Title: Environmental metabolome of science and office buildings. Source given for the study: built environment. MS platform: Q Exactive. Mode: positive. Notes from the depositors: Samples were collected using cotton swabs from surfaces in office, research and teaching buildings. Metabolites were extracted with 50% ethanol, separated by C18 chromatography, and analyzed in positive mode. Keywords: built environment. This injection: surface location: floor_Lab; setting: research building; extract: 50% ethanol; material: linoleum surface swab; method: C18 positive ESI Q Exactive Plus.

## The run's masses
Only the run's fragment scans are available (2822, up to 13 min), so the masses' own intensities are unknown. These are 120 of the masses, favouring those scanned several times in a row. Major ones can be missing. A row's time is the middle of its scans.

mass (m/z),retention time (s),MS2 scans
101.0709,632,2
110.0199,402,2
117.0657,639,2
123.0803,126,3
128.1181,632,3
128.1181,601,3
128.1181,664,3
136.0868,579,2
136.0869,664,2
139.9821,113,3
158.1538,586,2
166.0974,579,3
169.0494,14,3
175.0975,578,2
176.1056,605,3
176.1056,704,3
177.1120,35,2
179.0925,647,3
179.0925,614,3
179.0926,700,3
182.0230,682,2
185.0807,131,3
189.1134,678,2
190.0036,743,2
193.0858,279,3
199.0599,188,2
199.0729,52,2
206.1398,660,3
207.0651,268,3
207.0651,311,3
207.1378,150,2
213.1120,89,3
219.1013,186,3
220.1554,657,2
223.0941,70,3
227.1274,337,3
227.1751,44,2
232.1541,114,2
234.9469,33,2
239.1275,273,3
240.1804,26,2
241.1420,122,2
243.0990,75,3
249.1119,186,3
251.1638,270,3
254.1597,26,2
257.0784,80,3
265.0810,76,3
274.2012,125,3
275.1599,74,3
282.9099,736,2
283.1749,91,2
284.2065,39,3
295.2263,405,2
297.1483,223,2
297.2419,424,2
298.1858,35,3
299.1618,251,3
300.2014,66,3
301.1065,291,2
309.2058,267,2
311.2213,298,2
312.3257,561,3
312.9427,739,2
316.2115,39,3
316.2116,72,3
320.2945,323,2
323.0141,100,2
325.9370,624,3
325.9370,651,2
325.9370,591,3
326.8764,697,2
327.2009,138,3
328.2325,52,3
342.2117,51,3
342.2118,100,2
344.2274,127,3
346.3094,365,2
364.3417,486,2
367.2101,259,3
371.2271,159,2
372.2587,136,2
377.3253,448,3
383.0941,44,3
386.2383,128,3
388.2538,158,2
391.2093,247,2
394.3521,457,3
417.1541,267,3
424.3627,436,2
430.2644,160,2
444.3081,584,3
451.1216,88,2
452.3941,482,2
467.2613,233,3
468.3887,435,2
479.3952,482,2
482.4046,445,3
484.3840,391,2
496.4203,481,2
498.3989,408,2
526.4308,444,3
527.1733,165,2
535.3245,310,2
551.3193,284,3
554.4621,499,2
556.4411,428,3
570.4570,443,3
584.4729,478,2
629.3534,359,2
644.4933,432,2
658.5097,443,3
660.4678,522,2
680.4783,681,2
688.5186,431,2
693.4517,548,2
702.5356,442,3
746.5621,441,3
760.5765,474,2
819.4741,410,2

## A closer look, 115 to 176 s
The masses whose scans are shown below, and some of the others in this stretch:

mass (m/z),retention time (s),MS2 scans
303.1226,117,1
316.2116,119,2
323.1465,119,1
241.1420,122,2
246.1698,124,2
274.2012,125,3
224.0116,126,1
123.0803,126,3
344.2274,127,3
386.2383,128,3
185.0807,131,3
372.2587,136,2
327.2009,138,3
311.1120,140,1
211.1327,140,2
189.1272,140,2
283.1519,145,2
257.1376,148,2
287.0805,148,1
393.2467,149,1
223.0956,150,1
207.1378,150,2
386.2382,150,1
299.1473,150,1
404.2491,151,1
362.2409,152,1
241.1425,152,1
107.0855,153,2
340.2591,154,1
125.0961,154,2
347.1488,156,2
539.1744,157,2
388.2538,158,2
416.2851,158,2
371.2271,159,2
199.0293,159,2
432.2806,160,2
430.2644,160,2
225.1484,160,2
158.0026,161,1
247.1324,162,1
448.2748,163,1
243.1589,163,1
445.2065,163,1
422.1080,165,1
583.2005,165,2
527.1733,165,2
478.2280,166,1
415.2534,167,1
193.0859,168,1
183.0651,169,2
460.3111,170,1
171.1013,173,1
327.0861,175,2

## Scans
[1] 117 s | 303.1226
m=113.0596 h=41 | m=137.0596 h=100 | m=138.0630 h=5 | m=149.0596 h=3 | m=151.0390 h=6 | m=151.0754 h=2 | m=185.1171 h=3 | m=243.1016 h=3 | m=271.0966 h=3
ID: Level 3: related to the [M+H]+ ion of 5-[6-(3-hydroxy-4-methoxyphenyl)-1,3,3a,4,6,6a-hexahydrofuro[3,4-c]furan-3-yl]-2-methoxyphenol, COc1ccc(C2OCC3C(c4ccc(OC)c(O)c4)OCC23)cc1O, with -C3H4O (-56.0262 Da). That gives C17H18O5 ([M+H]+). Treat the relationship as a lead only.
Peaks: 271.0966 = C16H15O4+ (CH4O lost); 151.0390 = C8H7O3+; 149.0596 = C9H9O2+; 137.0596 = C8H9O2+

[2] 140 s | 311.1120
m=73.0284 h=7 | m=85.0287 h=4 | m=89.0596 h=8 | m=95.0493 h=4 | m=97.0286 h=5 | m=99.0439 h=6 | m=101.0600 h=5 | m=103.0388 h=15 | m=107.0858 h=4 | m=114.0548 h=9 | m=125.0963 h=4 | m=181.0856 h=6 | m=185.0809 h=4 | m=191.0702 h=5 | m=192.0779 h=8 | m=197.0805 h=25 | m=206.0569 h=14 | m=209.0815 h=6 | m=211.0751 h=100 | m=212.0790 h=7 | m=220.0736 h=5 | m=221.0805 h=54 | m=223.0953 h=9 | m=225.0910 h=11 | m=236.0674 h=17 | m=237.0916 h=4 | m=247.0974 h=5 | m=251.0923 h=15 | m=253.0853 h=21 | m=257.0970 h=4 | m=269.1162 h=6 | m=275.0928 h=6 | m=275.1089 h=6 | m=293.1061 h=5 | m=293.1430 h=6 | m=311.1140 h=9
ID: Ion formula probably C15H19O7+. (p = 0.78).
Peaks: 311.1140 = C15H19O7+ (precursor); 236.0674 = C12H12O5+•; 223.0953 = C12H15O4+ (C3H4O3 lost); 221.0805 = C12H13O4+ (C3H6O3 lost); 211.0751 = C14H11O2+; 209.0815 = C11H13O4+; 206.0569 = C11H10O4+•; 197.0805 = C10H13O4+; 191.0702 = C11H11O3+; 185.0809 = C9H13O4+; 181.0856 = C10H13O3+; 107.0858 = C8H11+; 103.0388 = C4H7O3+; 101.0600 = C5H9O2+; 99.0439 = C5H7O2+; 97.0286 = C5H5O2+; 89.0596 = C4H9O2+; 73.0284 = C3H5O2+

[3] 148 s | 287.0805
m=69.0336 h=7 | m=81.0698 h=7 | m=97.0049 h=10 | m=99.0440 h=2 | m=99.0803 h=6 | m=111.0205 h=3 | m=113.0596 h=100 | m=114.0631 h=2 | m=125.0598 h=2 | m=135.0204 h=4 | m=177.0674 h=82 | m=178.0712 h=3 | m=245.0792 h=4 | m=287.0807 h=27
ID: Ion formula probably C9H21O6P2+. (p = 0.59).
Peaks: 287.0807 = C9H21O6P2+ (precursor); 177.0674 = C7H14O3P+; 135.0204 = C4H8O3P+; 113.0596 = C6H9O2+; 99.0803 = C6H11O+; 97.0049 = CH6O3P+; 81.0698 = C6H9+; 69.0336 = C4H5O+
Ranked candidates for C9H20O6P2 [M+H]+: 24% CCC1(COP(C)(=O)OC)COP(C)(=O)OC1; 3% COP1(=O)OC(C)(P(=O)(OC)OC)CC1(C)C; 73% other

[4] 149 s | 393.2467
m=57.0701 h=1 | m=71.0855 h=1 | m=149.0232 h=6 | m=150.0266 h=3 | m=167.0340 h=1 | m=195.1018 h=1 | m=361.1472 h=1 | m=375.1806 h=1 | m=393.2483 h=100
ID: [M+Na]+ of C18H34N4O4; best candidate, uncertain: N'-[6-[(6-amino-6-oxohexanoyl)amino]hexyl]hexanediamide, NC(=O)CCCCC(=O)NCCCCCCNC(=O)CCCCC(N)=O. This ion alone may not settle the call. (p = 0.66).
Peaks: 393.2483 = C18H34N4NaO4+ (precursor); 195.1018 = C11H15O3+; 167.0340 = C8H7O4+; 150.0266 = C4H5N3NaO2+; 149.0232 = C8H5O3+; 71.0855 = C5H11+; 57.0701 = C4H9+

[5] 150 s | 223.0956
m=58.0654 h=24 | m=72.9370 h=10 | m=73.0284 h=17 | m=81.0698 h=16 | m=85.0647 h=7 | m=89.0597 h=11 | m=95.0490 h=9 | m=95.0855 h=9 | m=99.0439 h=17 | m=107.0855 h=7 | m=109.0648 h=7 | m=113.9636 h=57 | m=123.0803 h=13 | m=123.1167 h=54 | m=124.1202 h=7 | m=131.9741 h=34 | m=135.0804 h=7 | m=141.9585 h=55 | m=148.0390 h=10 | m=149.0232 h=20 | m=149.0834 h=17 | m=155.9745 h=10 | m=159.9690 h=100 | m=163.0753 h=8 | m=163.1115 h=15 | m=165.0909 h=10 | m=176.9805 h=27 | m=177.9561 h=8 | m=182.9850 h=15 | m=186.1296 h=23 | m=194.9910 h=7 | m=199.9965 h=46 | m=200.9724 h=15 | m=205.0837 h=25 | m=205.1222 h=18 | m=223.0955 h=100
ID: Ion formula probably C12H15O4+. This spectrum alone may not be enough to confirm it. Much of the strong signal is not assigned to this ion.

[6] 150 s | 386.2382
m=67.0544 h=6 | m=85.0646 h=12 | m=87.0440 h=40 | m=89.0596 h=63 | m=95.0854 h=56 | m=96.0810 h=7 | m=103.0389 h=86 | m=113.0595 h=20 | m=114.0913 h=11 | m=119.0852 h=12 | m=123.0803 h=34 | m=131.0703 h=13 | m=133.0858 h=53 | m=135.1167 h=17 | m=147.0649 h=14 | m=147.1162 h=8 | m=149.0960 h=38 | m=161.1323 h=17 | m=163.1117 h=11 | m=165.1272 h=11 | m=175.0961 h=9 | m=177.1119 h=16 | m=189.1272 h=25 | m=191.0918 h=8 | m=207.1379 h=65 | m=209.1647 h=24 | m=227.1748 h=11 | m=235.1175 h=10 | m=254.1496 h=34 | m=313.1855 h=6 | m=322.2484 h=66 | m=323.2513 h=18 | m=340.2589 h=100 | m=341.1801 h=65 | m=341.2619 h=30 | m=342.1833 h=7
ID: Ion formula probably C16H36NO9+. (p = 0.59).
Peaks: 341.1801 = C14H29O9+ (C2H7N lost); 313.1855 = C13H29O8+ (C3H7NO lost); 207.1379 = C13H19O2+; 191.0918 = C8H15O5+; 189.1272 = C13H17O+; 177.1119 = C8H17O4+; 175.0961 = C8H15O4+; 165.1272 = C11H17O+; 163.1117 = C11H15O+; 161.1323 = C12H17+; 149.0960 = C10H13O+; 147.1162 = C11H15+; 147.0649 = C6H11O4+; 135.1167 = C10H15+; 133.0858 = C6H13O3+; 131.0703 = C6H11O3+; 123.0803 = C8H11O+; 119.0852 = C9H11+; 113.0595 = C6H9O2+; 103.0389 = C4H7O3+; 95.0854 = C7H11+; 89.0596 = C4H9O2+; 87.0440 = C4H7O2+; 85.0646 = C5H9O+; 67.0544 = C5H7+

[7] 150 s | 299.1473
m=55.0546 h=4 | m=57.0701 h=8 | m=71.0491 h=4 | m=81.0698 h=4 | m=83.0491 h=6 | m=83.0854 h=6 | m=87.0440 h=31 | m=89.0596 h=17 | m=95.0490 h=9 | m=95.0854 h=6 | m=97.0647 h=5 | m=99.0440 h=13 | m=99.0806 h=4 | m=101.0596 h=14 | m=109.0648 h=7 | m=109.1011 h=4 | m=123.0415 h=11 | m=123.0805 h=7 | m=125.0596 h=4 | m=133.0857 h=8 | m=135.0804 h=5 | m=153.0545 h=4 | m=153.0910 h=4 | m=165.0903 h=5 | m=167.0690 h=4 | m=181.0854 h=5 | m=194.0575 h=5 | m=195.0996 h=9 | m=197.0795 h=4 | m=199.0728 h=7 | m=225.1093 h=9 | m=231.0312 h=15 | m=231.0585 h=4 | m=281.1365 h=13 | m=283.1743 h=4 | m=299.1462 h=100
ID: Mass differences fit H2O to 281.1365. Low-mass fragments fit 153.0910 C9H13O2+, 153.0545 C8H9O3+, 135.0804 C9H11O+, 133.0857 C6H13O3+, 125.0596 C7H9O2+, 123.0805 C8H11O+, 109.1011 C8H13+, 109.0648 C7H9O+, 101.0596 C5H9O2+, 99.0806 C6H11O+, 99.0440 C5H7O2+, 97.0647 C6H9O+, 95.0854 C7H11+, 95.0490 C6H7O+, 89.0596 C4H9O2+, 87.0440 C4H7O2+, 83.0854 C6H11+, 83.0491 C5H7O+, 81.0698 C6H9+, 71.0491 C4H7O+, 57.0701 C4H9+, 55.0546 C4H7+.

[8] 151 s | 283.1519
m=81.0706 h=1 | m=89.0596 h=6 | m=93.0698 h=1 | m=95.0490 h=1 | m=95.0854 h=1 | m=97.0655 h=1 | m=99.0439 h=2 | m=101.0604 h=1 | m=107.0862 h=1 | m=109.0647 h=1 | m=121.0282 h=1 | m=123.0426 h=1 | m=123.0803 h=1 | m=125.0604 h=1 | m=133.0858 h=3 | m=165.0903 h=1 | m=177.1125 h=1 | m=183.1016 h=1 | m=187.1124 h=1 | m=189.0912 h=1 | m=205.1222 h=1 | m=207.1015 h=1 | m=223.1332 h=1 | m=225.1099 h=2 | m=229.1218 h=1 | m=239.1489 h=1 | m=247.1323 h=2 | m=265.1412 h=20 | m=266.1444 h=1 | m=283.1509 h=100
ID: Likely formula C13H24O5 ([M+Na]+, ion C13H24NaO5+). (p = 0.76).
Peaks: 283.1509 = C13H24NaO5+ (precursor); 265.1412 = C13H22NaO4+ (H2O lost); 225.1099 = C10H18NaO4+ (C3H6O lost); 205.1222 = C13H17O2+; 183.1016 = C10H15O3+; 165.0903 = C10H13O2+; 133.0858 = C6H13O3+; 123.0803 = C8H11O+; 109.0647 = C7H9O+; 99.0439 = C5H7O2+; 95.0854 = C7H11+; 89.0596 = C4H9O2+

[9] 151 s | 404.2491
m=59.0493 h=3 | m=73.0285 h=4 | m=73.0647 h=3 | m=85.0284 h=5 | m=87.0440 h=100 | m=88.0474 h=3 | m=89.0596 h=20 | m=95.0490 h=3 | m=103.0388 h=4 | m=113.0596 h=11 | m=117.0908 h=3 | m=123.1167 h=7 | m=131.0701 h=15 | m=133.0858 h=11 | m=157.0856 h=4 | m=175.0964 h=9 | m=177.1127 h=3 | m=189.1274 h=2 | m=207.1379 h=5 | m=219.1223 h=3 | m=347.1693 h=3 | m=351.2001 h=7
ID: Ion formula probably C16H38NO10+. This ion alone may not settle the call. (p = 0.75).
Peaks: 351.2001 = C16H31O8+ (2 H2O + NH3 lost); 207.1379 = C13H19O2+; 175.0964 = C8H15O4+; 133.0858 = C6H13O3+; 131.0701 = C6H11O3+; 123.1167 = C9H15+; 113.0596 = C6H9O2+; 89.0596 = C4H9O2+; 87.0440 = C4H7O2+; 85.0284 = C4H5O2+

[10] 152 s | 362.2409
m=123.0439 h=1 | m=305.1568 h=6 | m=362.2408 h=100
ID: Ion formula C18H33N3NaO3+; adduct and structure open. This ion alone may not settle the call.

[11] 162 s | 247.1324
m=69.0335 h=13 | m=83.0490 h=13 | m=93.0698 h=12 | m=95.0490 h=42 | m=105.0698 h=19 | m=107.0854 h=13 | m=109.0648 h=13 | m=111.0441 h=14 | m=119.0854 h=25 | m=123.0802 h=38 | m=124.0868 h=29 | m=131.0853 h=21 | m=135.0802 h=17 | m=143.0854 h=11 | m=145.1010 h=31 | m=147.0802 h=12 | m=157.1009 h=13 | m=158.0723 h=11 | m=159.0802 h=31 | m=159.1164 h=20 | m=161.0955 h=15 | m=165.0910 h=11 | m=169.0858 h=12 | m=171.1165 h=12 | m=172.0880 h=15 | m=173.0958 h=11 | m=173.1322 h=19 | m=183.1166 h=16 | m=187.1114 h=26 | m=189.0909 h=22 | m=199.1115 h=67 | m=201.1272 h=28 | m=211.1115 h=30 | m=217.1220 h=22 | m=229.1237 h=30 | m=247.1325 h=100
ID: Ion formula C15H19O3+; adduct and structure open. (p = 1.00).
Peaks: 247.1325 = C15H19O3+ (precursor); 217.1220 = C14H17O2+ (CH2O lost); 211.1115 = C15H15O+ (2 H2O lost); 201.1272 = C14H17O+ (CH2O2 lost); 199.1115 = C14H15O+ (CH4O2 lost); 189.0909 = C12H13O2+ (C3H6O lost); 187.1114 = C13H15O+ (C2H4O2 lost); 183.1166 = C14H15+ (CH2O2 + H2O lost); 173.1322 = C13H17+ (C2H2O3 lost); 173.0958 = C12H13O+ (C3H6O2 lost); 172.0880 = C12H12O+•; 171.1165 = C13H15+ (C2H4O3 lost); 169.0858 = C9H13O3+ (C6H6 lost); 165.0910 = C10H13O2+ (C5H6O lost); 161.0955 = C11H13O+ (C4H6O2 lost); 159.1164 = C12H15+ (C3H4O3 lost); 159.0802 = C11H11O+ (C4H8O2 lost); 158.0723 = C11H10O+•; 157.1009 = C12H13+ (C3H6O3 lost); 147.0802 = C10H11O+; 145.1010 = C11H13+; 143.0854 = C11H11+; 135.0802 = C9H11O+; 131.0853 = C10H11+; 123.0802 = C8H11O+; 119.0854 = C9H11+; 111.0441 = C6H7O2+; 109.0648 = C7H9O+; 107.0854 = C8H11+; 105.0698 = C8H9+; 95.0490 = C6H7O+; 93.0698 = C7H9+; 83.0490 = C5H7O+; 69.0335 = C4H5O+

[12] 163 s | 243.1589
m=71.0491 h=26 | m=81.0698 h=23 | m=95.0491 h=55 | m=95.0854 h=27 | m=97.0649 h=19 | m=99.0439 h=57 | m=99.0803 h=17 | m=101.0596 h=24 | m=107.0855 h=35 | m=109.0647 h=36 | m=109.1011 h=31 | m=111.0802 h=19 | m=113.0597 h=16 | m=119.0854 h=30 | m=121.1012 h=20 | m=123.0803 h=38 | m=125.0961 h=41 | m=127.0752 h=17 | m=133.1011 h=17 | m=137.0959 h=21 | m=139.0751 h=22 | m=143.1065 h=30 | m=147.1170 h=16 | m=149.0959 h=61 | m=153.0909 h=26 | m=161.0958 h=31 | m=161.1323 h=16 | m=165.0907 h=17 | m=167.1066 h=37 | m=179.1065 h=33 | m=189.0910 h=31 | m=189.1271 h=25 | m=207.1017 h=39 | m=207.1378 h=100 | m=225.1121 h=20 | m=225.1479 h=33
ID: Likely formula C13H22O4 ([M+H]+, ion C13H23O4+). (p = 0.91).
Peaks: 225.1479 = C13H21O3+ (H2O lost); 207.1378 = C13H19O2+ (2 H2O lost); 189.1271 = C13H17O+ (3 H2O lost); 179.1065 = C11H15O2+; 167.1066 = C10H15O2+ (C3H8O2 lost); 165.0907 = C10H13O2+; 161.1323 = C12H17+; 161.0958 = C11H13O+; 153.0909 = C9H13O2+ (C4H10O2 lost); 149.0959 = C10H13O+; 147.1170 = C11H15+; 143.1065 = C8H15O2+; 139.0751 = C8H11O2+; 137.0959 = C9H13O+; 133.1011 = C10H13+; 127.0752 = C7H11O2+; 125.0961 = C8H13O+; 123.0803 = C8H11O+; 121.1012 = C9H13+; 119.0854 = C9H11+; 113.0597 = C6H9O2+; 111.0802 = C7H11O+; 109.1011 = C8H13+; 109.0647 = C7H9O+; 107.0855 = C8H11+; 101.0596 = C5H9O2+; 99.0803 = C6H11O+; 99.0439 = C5H7O2+; 97.0649 = C6H9O+; 95.0854 = C7H11+; 95.0491 = C6H7O+; 81.0698 = C6H9+; 71.0491 = C4H7O+

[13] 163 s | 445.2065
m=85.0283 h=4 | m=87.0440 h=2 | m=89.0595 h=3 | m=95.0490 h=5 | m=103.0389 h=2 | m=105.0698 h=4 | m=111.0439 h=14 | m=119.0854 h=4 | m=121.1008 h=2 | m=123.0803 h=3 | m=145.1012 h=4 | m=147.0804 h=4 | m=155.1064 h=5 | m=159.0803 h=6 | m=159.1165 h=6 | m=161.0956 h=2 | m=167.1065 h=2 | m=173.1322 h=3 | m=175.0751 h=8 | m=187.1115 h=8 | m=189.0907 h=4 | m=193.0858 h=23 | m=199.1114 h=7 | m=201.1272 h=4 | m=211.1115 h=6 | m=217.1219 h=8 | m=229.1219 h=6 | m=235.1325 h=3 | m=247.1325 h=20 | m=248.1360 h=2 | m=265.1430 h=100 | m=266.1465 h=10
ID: Level 2: C21H32O10 | [M+H]+ | CC(C=CC1(O)C2(C)COC1(C)CC(OC1OC(CO)C(O)C(O)C1O)C2)=CC(=O)O Isomers are not excluded.
Peaks: 265.1430 = C15H21O4+; 247.1325 = C15H19O3+; 229.1219 = C15H17O2+; 217.1219 = C14H17O2+; 211.1115 = C15H15O+; 201.1272 = C14H17O+; 199.1114 = C14H15O+; 193.0858 = C11H13O3+; 189.0907 = C12H13O2+; 187.1115 = C13H15O+; 175.0751 = C11H11O2+; 173.1322 = C13H17+; 161.0956 = C11H13O+; 159.1165 = C12H15+; 159.0803 = C11H11O+; 147.0804 = C10H11O+; 145.1012 = C11H13+; 123.0803 = C8H11O+; 121.1008 = C9H13+; 119.0854 = C9H11+; 111.0439 = C6H7O2+; 105.0698 = C8H9+; 95.0490 = C6H7O+; 85.0283 = C4H5O2+

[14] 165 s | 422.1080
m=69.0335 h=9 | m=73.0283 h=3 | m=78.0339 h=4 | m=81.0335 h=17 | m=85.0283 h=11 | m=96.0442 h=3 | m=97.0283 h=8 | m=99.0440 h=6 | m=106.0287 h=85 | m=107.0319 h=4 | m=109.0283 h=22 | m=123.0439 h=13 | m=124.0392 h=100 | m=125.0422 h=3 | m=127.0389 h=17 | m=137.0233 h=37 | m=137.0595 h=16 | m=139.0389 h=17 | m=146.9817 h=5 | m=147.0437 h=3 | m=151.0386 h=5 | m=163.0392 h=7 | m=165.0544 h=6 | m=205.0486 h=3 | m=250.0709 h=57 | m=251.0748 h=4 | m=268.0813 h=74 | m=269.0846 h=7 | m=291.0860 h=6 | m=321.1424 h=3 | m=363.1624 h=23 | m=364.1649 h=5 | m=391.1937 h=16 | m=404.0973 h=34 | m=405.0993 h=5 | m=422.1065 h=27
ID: Ion formula C19H20NO10+; adduct and structure open. (p = 1.00).
Peaks: 422.1065 = C19H20NO10+ (precursor); 404.0973 = C19H18NO9+ (H2O lost); 291.0860 = C15H15O6+; 268.0813 = C12H14NO6+; 250.0709 = C12H12NO5+; 165.0544 = C9H9O3+; 163.0392 = C9H7O3+; 151.0386 = C8H7O3+; 139.0389 = C7H7O3+; 137.0595 = C8H9O2+; 137.0233 = C7H5O3+; 127.0389 = C6H7O3+; 124.0392 = C6H6NO2+; 123.0439 = C7H7O2+; 109.0283 = C6H5O2+; 106.0287 = C6H4NO+; 99.0440 = C5H7O2+; 97.0283 = C5H5O2+; 85.0283 = C4H5O2+; 81.0335 = C5H5O+; 69.0335 = C4H5O+

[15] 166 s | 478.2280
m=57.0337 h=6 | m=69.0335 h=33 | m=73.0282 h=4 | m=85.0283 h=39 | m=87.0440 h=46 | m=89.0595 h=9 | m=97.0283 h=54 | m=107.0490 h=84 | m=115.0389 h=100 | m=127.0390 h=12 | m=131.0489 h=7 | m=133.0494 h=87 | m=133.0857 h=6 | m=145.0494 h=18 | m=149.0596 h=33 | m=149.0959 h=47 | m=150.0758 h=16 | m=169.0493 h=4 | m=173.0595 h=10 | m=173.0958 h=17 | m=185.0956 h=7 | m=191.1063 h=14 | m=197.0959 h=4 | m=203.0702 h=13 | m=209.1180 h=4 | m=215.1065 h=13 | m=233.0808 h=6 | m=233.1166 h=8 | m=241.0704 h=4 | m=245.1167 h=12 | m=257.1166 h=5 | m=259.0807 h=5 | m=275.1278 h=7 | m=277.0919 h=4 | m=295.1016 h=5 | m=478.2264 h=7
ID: [M+NH4]+ of C21H32O11; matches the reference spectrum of C(C)(CCc1ccc(O)cc1)OC1OC(COC2OCC(O)(CO)C2O)C(O)C(O)C1O. A positional isomer or stereoisomer could give the same spectrum.
Peaks: 478.2264 = C21H36NO11+ (precursor); 245.1167 = C15H17O3+; 233.1166 = C14H17O3+; 233.0808 = C13H13O4+; 215.1065 = C14H15O2+; 203.0702 = C12H11O3+; 197.0959 = C14H13O+; 191.1063 = C12H15O2+; 185.0956 = C13H13O+; 173.0958 = C12H13O+; 173.0595 = C11H9O2+; 169.0493 = C8H9O4+; 150.0758 = C5H12NO4+; 149.0959 = C10H13O+; 149.0596 = C9H9O2+; 145.0494 = C6H9O4+; 133.0494 = C5H9O4+; 131.0489 = C9H7O+; 127.0390 = C6H7O3+; 115.0389 = C5H7O3+; 107.0490 = C7H7O+; 97.0283 = C5H5O2+; 87.0440 = C4H7O2+; 85.0283 = C4H5O2+; 73.0282 = C3H5O2+; 69.0335 = C4H5O+; 57.0337 = C3H5O+

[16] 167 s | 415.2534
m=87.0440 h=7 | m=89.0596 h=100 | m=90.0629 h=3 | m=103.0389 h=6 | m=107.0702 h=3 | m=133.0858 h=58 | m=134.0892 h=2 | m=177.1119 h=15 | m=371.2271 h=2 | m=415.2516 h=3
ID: [M+H]+ of C18H38O10. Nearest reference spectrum Nonaethylene glycol, C(COCCOCCOCCOCCOCCOCCO)OCCOCCO; the fit is partial, so an isomer is as likely.
Peaks: 415.2516 = C18H39O10+ (precursor); 371.2271 = C16H35O9+ (C2H4O lost); 177.1119 = C8H17O4+; 133.0858 = C6H13O3+; 107.0702 = C4H11O3+; 89.0596 = C4H9O2+; 87.0440 = C4H7O2+

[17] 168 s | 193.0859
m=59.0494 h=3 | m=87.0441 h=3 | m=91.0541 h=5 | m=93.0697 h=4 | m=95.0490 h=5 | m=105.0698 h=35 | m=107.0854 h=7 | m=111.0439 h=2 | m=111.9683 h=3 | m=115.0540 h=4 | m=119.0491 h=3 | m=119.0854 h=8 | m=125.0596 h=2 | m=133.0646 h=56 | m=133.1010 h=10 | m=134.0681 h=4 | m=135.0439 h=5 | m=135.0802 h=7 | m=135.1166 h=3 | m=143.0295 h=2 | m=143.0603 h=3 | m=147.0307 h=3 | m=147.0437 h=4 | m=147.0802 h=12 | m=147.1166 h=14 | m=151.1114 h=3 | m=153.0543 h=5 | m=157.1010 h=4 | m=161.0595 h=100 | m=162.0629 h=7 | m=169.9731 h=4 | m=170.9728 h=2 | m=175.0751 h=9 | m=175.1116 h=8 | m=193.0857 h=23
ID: Ion formula C11H13O3+; adduct and structure open. (p = 1.00).
Peaks: 193.0857 = C11H13O3+ (precursor); 175.0751 = C11H11O2+ (H2O lost); 161.0595 = C10H9O2+ (CH4O lost); 153.0543 = C8H9O3+ (C3H4 lost); 147.0802 = C10H11O+ (CH2O2 lost); 147.0437 = C9H7O2+ (C2H6O lost); 135.0802 = C9H11O+ (C2H2O2 lost); 135.0439 = C8H7O2+ (C3H6O lost); 133.0646 = C9H9O+ (C2H4O2 lost); 119.0854 = C9H11+ (C2H2O3 lost); 107.0854 = C8H11+ (C3H2O3 lost); 105.0698 = C8H9+ (C3H4O3 lost); 95.0490 = C6H7O+ (C5H6O2 lost); 91.0541 = C7H7+

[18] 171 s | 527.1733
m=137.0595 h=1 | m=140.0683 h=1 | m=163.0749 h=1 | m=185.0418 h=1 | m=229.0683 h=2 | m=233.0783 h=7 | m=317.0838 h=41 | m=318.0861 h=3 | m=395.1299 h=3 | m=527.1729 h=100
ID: Likely formula C22H32O13 ([M+Na]+, ion C22H32NaO13+). (p = 0.99).
Peaks: 527.1729 = C22H32NaO13+ (precursor); 395.1299 = C17H24NaO9+; 317.0838 = C11H18NaO9+; 233.0783 = C11H14NaO4+; 229.0683 = C8H14NaO6+
Ranked candidates for C22H32O13 [M+Na]+: 15% CCC(=O)c1cc(OC)c(OC2OC(COC3OCC(O)(CO)C3O)C(O)C(O)C2O)c(OC)c1 (in silico); 4% COc1cc(C=CCO)cc(OC)c1OC1OC(COC2OCC(O)(CO)C2O)C(O)C(O)C1O; 3% CCC(=O)c1cc(OC)c(OC2OC(COC3(O)COCC3(O)CO)C(O)C(O)C2O)c(OC)c1 (in silico); 78% other

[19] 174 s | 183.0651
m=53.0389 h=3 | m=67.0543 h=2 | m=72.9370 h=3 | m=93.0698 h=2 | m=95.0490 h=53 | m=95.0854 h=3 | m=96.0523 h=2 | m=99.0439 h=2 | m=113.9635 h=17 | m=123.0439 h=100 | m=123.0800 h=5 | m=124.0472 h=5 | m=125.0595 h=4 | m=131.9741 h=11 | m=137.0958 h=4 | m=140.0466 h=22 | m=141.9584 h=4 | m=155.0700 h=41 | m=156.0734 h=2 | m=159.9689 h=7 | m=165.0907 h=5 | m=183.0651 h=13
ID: Likely formula C9H10O4 ([M+H]+, ion C9H11O4+). (p = 0.95).
Peaks: 183.0651 = C9H11O4+ (precursor); 155.0700 = C8H11O3+ (CO lost); 140.0466 = C7H8O3+•; 125.0595 = C7H9O2+ (C2H2O2 lost); 123.0439 = C7H7O2+ (C2H4O2 lost); 95.0490 = C6H7O+ (C3H4O3 lost)
Ranked candidates for C9H10O4 [M+H]+: 28% Syringaldehyde, COc1cc(C=O)cc(OC)c1O; 3% 5-hydroxy-2,4-dimethoxybenzaldehyde, COc1cc(OC)c(C=O)cc1O; 3% 4-hydroxy-2,5-dimethoxybenzaldehyde, COc1cc(C=O)c(OC)cc1O; 66% other

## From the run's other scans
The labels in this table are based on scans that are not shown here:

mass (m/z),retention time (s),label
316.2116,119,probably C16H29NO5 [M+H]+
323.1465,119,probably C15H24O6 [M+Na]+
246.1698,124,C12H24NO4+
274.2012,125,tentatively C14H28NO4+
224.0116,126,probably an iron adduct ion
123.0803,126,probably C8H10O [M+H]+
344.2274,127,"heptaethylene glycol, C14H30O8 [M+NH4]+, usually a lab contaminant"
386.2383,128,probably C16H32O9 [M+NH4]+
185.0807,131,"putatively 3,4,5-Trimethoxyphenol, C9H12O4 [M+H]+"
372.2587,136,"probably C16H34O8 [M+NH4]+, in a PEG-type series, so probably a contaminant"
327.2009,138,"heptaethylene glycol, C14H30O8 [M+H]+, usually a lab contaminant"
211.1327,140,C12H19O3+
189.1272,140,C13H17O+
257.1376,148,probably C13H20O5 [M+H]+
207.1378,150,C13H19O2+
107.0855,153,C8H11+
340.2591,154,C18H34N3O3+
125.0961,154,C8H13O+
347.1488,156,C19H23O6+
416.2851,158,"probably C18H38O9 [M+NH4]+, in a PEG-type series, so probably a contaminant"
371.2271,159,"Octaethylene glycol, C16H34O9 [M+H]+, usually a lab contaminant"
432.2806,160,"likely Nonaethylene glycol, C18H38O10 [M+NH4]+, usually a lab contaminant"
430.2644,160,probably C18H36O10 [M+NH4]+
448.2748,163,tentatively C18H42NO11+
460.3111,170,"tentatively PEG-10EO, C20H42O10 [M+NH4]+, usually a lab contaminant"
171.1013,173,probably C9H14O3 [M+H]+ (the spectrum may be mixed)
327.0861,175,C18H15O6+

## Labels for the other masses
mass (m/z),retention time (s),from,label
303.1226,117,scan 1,probably C17H18O5 [M+H]+
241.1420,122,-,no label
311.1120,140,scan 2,tentatively C15H19O7+
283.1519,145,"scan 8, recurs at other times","probably C13H24O5 [M+Na]+ (perhaps background, or a peak's tail)"
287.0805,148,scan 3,tentatively C9H21O6P2+
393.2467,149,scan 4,"tentatively N'-[6-[(6-amino-6-oxohexanoyl)amino]hexyl]hexanediamide, C18H34N4O4 [M+Na]+, usually a lab contaminant"
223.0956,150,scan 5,tentatively C12H15O4+ (the spectrum may be mixed)
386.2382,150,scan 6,tentatively C16H36NO9+
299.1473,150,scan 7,no label
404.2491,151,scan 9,tentatively C16H38NO10+
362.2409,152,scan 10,probably C18H33N3NaO3+
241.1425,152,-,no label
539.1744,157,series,"likely a PEG-type polymer or detergent, in a series 44.026 Da apart in neutral mass"
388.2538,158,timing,"probably [M+NH4]+ of the molecule that gives 371.2271 (Octaethylene glycol), usually a lab contaminant"
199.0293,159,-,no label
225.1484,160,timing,probably [M+H-H2O]+ of the molecule that gives 243.1589 (C13H22O4)
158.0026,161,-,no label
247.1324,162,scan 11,C15H19O3+
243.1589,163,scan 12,probably C13H22O4 [M+H]+
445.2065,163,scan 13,"putatively CC(C=CC1(O)C2(C)COC1(C)CC(OC1OC(CO)C(O)C(O)C1O)C2)=CC(=O)O or an isomer, C21H32O10 [M+H]+"
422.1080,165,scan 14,C19H20NO10+
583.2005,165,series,"likely a PEG-type polymer or detergent, in a series 44.026 Da apart in neutral mass"
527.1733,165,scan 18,probably C22H32O13 [M+Na]+
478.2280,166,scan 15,"putatively CC(CCc1ccc(O)cc1)OC1OC(COC2OCC(O)(CO)C2O)C(O)C(O)C1O or an isomer, C21H32O11 [M+NH4]+"
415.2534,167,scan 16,"tentatively Nonaethylene glycol or an isomer, C18H38O10 [M+H]+, usually a lab contaminant"
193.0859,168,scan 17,C11H13O3+
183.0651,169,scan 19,probably C9H10O4 [M+H]+

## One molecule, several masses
- At 159 s, 2 masses probably come from one molecule, Octaethylene glycol (C16H34O9), usually a lab contaminant: 371.2271 [M+H]+ and 388.2538 [M+NH4]+.
- At 163 s, 2 masses probably come from one molecule, C13H22O4: 243.1589 [M+H]+ and 225.1484 [M+H-H2O]+.